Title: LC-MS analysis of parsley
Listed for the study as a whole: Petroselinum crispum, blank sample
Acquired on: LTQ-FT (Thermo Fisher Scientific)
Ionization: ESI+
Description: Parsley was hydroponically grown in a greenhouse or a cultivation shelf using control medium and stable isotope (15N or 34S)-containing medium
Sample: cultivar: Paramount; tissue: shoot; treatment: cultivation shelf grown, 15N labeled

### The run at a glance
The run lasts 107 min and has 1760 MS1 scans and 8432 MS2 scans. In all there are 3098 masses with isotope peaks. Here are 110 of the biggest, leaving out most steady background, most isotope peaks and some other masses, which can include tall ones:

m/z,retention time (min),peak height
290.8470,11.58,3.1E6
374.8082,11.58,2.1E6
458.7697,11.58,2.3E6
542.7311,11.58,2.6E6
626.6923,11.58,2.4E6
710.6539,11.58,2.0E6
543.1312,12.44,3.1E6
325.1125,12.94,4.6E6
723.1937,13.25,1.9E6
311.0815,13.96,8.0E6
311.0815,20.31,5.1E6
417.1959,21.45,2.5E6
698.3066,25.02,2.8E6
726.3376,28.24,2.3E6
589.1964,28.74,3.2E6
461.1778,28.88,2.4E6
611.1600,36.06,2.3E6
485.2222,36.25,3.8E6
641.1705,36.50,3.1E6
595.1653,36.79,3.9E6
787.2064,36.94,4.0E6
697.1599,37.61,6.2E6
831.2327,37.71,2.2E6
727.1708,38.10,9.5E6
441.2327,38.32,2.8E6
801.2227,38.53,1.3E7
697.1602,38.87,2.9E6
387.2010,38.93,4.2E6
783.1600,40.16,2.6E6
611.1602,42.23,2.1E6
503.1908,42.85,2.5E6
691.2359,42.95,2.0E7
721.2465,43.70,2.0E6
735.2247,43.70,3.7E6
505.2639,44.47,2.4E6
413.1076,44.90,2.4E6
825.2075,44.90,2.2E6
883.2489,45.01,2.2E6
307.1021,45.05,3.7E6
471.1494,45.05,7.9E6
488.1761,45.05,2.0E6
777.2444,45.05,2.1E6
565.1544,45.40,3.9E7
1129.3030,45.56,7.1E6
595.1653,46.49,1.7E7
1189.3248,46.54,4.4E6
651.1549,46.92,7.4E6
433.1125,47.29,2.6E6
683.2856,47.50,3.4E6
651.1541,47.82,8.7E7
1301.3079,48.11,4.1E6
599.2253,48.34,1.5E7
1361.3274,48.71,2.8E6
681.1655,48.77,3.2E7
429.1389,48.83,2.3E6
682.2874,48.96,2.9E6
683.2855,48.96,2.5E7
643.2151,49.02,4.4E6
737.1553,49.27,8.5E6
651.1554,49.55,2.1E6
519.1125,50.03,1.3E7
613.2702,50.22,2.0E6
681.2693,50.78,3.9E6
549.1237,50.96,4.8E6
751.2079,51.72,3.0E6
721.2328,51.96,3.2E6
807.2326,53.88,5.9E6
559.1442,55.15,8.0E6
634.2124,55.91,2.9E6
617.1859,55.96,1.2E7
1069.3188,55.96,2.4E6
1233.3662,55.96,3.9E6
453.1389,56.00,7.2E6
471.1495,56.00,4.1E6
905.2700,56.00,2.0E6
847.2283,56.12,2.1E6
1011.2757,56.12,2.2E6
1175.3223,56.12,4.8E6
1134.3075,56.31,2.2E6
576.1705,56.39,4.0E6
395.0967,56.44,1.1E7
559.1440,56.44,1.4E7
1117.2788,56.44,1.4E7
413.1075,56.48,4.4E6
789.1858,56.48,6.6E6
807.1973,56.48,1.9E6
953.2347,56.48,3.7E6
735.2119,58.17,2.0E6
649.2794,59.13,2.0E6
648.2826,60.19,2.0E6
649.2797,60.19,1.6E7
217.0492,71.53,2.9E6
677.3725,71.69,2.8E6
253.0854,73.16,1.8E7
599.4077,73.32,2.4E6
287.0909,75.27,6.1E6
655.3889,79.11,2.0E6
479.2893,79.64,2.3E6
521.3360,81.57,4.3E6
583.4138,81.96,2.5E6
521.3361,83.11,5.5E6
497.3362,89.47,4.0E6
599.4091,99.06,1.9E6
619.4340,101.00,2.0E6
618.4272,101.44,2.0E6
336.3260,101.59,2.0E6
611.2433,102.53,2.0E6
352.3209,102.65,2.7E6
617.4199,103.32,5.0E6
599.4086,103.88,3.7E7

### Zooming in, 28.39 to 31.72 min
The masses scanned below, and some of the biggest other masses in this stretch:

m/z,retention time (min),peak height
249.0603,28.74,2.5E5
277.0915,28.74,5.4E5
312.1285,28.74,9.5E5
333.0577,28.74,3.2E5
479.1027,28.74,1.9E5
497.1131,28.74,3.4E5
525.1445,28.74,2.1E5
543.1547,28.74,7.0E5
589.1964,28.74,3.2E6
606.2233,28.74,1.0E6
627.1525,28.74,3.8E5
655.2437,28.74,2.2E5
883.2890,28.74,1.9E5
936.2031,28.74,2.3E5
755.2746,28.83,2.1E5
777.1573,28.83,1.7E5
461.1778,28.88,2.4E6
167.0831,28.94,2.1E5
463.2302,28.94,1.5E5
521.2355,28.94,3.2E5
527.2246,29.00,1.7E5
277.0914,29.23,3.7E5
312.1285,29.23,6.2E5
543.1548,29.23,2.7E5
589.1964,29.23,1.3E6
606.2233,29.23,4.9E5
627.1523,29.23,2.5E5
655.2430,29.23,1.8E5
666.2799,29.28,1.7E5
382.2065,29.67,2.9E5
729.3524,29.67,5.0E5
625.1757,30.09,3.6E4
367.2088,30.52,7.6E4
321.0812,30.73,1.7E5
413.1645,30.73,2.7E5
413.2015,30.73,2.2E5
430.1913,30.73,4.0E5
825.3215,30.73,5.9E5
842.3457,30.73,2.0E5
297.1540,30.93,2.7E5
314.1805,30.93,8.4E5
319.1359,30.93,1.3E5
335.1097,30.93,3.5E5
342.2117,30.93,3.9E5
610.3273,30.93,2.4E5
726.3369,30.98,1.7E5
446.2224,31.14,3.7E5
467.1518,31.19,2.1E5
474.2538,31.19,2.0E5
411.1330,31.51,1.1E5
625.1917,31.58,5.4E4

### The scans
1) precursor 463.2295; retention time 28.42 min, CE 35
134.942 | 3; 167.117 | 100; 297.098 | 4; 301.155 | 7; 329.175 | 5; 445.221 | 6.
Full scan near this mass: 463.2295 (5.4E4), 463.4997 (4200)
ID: Formula: undetermined. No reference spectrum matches.

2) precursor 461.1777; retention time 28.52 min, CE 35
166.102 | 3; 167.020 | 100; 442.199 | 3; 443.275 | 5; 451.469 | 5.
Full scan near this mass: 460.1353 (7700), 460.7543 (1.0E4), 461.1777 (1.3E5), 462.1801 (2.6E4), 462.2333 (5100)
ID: Formula: undetermined. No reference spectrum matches.

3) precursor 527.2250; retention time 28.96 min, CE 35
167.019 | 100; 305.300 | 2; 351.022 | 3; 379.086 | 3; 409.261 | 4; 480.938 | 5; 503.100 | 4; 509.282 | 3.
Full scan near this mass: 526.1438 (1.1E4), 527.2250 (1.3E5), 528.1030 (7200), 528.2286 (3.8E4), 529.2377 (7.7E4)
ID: Tentative formulas, best first: C29H35O9+, score 0.13. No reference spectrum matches.

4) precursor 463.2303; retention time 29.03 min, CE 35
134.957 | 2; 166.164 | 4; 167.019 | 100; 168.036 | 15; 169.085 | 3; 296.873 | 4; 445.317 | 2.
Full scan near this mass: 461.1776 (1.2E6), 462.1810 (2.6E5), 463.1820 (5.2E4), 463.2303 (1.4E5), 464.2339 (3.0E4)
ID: Formula: undetermined. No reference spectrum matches.

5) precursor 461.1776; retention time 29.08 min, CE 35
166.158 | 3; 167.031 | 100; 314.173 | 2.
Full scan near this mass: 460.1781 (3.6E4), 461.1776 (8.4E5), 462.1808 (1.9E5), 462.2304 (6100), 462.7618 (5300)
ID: Tentative composition C22H30NaO9+.
Fragment ions: 167.031 C6H8NaO4+

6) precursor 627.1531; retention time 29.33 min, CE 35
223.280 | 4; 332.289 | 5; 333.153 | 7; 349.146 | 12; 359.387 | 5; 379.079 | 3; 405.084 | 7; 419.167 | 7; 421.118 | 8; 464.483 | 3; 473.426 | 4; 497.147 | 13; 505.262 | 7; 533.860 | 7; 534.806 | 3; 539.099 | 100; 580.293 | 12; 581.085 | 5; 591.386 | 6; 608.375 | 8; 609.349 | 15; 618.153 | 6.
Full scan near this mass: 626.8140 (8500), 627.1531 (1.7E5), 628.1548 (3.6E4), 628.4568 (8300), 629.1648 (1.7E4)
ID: Tentative formulas, best first: C31H31O12S+, score 0.41. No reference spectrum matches.

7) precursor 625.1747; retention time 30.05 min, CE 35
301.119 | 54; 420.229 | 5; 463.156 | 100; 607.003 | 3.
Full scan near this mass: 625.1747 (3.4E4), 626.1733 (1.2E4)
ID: Tentative formulas, best first: C26H34NaO16+, score 0.37. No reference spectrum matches.

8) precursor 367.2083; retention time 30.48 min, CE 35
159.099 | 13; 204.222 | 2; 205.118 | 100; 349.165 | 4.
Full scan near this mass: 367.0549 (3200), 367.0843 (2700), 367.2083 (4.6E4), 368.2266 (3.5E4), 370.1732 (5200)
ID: Formula: undetermined. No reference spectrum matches.

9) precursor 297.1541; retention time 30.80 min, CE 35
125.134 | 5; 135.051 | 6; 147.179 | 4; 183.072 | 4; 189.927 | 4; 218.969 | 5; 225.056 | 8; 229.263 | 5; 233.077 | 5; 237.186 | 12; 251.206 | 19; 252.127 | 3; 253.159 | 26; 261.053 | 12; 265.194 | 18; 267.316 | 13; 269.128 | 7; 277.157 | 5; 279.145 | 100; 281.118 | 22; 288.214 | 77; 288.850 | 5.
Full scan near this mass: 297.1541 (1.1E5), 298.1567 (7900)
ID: Tentative composition C12H25O8+. A better scan would help confirm this. Much of the strong signal is not assigned to this ion.

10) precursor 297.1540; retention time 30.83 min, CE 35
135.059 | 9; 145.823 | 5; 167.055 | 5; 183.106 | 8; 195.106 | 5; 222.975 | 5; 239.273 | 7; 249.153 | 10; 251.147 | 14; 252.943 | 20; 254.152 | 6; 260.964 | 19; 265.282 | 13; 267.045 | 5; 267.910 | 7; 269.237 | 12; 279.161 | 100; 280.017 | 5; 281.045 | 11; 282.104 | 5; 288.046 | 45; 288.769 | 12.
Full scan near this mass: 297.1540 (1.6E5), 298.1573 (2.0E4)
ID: Tentative composition C12H25O8+. A better scan would help confirm this. Much of the strong signal is not assigned to this ion.

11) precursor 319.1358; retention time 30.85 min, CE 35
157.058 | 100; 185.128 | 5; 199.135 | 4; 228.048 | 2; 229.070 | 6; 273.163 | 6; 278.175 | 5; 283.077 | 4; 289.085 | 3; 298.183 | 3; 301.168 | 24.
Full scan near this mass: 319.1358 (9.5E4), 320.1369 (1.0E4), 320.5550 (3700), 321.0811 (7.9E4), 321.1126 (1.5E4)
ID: Appears at about the same time as scan 9, and together they fit one molecule, C12H24O8, as [M+H]+ there and [M+Na]+ here. The ion is then C12H24NaO8+.

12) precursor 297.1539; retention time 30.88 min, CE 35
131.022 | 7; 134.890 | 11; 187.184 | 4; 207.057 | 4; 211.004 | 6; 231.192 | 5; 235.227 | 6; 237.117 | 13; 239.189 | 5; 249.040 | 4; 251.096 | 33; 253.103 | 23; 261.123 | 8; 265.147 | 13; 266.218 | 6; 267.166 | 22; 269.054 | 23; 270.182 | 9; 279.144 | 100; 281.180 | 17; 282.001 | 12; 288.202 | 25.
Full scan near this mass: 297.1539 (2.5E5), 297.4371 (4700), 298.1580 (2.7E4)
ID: Tentative composition C12H25O8+. A better scan would help confirm this. Much of the strong signal is not assigned to this ion.

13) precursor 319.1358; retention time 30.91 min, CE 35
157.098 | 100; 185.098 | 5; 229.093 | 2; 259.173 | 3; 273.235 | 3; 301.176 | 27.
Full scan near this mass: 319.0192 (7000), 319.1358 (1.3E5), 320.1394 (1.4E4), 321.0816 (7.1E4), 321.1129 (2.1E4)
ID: Appears at about the same time as scan 9, and together they fit one molecule, C12H24O8, as [M+H]+ there and [M+Na]+ here. The ion is then C12H24NaO8+.

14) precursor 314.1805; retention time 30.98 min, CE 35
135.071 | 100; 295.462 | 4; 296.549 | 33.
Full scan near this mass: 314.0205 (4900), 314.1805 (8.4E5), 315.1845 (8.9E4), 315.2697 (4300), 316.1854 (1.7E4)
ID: Tentative composition C12H28NO8+. This ion alone may not settle the call. Much of the strong signal is not assigned to this ion.

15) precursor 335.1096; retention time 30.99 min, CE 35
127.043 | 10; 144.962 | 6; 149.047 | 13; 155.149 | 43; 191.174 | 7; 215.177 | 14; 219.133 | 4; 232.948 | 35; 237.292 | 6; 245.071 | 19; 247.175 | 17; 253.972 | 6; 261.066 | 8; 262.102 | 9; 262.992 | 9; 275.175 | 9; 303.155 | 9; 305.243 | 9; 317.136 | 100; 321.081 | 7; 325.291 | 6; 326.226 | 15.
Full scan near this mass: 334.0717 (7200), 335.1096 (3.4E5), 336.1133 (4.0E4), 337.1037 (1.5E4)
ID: Elutes with scan 9, and the two masses fit one molecule, C12H24O8, as [M+H]+ there and [M+K]+ here. The ion is then C12H24KO8+.

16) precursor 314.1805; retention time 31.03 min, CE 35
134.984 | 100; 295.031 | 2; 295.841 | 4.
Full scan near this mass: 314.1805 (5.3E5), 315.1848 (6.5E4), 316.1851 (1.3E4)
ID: Tentative composition C12H28NO8+. This ion alone may not settle the call. Much of the strong signal is not assigned to this ion.

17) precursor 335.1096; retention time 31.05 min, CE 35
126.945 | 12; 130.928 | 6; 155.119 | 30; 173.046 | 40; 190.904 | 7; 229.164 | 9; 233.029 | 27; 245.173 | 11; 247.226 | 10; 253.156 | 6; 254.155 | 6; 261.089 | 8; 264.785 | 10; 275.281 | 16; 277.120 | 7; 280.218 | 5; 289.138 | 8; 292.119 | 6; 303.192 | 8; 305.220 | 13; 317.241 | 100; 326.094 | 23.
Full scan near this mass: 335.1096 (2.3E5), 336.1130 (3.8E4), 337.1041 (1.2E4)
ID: This mass peaks at the same time as that of scan 9, and together they fit one molecule, C12H24O8, as [M+H]+ there and [M+K]+ here. So this ion is probably C12H24KO8+.

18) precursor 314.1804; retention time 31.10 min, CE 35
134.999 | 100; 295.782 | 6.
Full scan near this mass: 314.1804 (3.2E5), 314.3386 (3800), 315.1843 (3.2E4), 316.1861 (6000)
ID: Tentative composition C12H28NO8+. This ion alone may not settle the call. Much of the strong signal is not assigned to this ion.

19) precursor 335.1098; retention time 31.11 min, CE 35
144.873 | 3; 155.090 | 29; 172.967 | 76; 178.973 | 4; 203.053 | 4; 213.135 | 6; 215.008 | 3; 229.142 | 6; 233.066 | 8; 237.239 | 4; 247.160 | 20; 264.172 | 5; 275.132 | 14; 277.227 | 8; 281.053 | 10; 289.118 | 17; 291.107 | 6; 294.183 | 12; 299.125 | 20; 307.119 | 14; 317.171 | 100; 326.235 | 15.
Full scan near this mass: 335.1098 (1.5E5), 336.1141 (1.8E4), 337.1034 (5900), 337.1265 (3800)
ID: This mass peaks at the same time as that of scan 9, and together they fit one molecule, C12H24O8, as [M+H]+ there and [M+K]+ here. The ion is then C12H24KO8+.

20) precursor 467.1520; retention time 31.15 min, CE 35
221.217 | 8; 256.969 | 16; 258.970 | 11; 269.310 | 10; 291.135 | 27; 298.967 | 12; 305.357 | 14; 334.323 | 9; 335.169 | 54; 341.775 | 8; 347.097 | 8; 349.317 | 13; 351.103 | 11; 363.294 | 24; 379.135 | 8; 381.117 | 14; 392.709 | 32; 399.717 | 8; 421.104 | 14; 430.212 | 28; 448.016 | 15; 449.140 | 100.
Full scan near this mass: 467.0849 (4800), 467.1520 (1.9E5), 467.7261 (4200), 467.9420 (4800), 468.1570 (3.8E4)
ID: Tentative composition C20H28NaO11+.

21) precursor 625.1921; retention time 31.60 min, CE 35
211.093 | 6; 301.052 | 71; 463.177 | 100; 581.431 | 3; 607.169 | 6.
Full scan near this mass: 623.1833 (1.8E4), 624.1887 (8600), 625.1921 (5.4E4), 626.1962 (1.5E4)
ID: Tentative formulas, best first: C33H29N4O9+, score 0.09. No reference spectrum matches.

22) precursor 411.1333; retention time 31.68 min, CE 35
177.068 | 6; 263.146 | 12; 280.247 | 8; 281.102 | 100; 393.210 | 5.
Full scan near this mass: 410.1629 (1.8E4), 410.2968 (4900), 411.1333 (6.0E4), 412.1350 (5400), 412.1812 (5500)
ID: Tentative formulas, best first: C17H23N4O6S+, score 0.21. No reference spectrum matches.

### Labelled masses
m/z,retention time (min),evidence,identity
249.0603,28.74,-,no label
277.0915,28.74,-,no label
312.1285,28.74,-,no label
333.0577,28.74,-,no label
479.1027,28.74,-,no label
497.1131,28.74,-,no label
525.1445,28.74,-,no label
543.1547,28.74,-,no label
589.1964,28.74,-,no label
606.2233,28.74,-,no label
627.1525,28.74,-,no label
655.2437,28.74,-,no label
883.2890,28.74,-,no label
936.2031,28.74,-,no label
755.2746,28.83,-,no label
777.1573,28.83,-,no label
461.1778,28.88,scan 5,tentatively C22H30NaO9+
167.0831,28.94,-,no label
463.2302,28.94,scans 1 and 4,no label
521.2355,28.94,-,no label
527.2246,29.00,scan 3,no label
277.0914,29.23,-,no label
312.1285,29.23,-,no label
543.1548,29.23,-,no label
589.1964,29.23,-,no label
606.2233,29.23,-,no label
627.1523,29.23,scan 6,no label
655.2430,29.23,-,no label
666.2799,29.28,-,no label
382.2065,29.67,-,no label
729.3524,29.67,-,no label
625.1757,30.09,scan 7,no label
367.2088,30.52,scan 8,no label
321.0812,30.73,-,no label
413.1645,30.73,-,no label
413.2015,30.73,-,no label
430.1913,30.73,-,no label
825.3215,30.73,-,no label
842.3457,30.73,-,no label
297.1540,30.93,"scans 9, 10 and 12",tentatively C12H25O8+ (the spectrum may be mixed)
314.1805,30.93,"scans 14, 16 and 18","tentatively C12H28NO8+ (the spectrum may be mixed), which with 319.1359, 335.1097 and 610.3273 fits [M+NH4]+ of C12H24O8"
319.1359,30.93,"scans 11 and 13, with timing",probably [M+Na]+ of the molecule that gives 314.1805 (tentatively C12H24O8)
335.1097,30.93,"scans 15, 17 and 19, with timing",probably [M+K]+ of the molecule that gives 314.1805 (tentatively C12H24O8)
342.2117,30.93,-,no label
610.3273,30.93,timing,probably [2M+NH4]+ of the molecule that gives 314.1805 (tentatively C12H24O8)
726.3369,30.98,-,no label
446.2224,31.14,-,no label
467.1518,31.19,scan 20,tentatively C20H28NaO11+
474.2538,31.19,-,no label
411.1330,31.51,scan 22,no label
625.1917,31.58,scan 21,no label

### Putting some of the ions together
- At 30.93 min, 4 masses probably come from one molecule, C12H24O8: 314.1805 [M+NH4]+, 319.1359 [M+Na]+, 335.1097 [M+K]+ and 610.3273 [2M+NH4]+.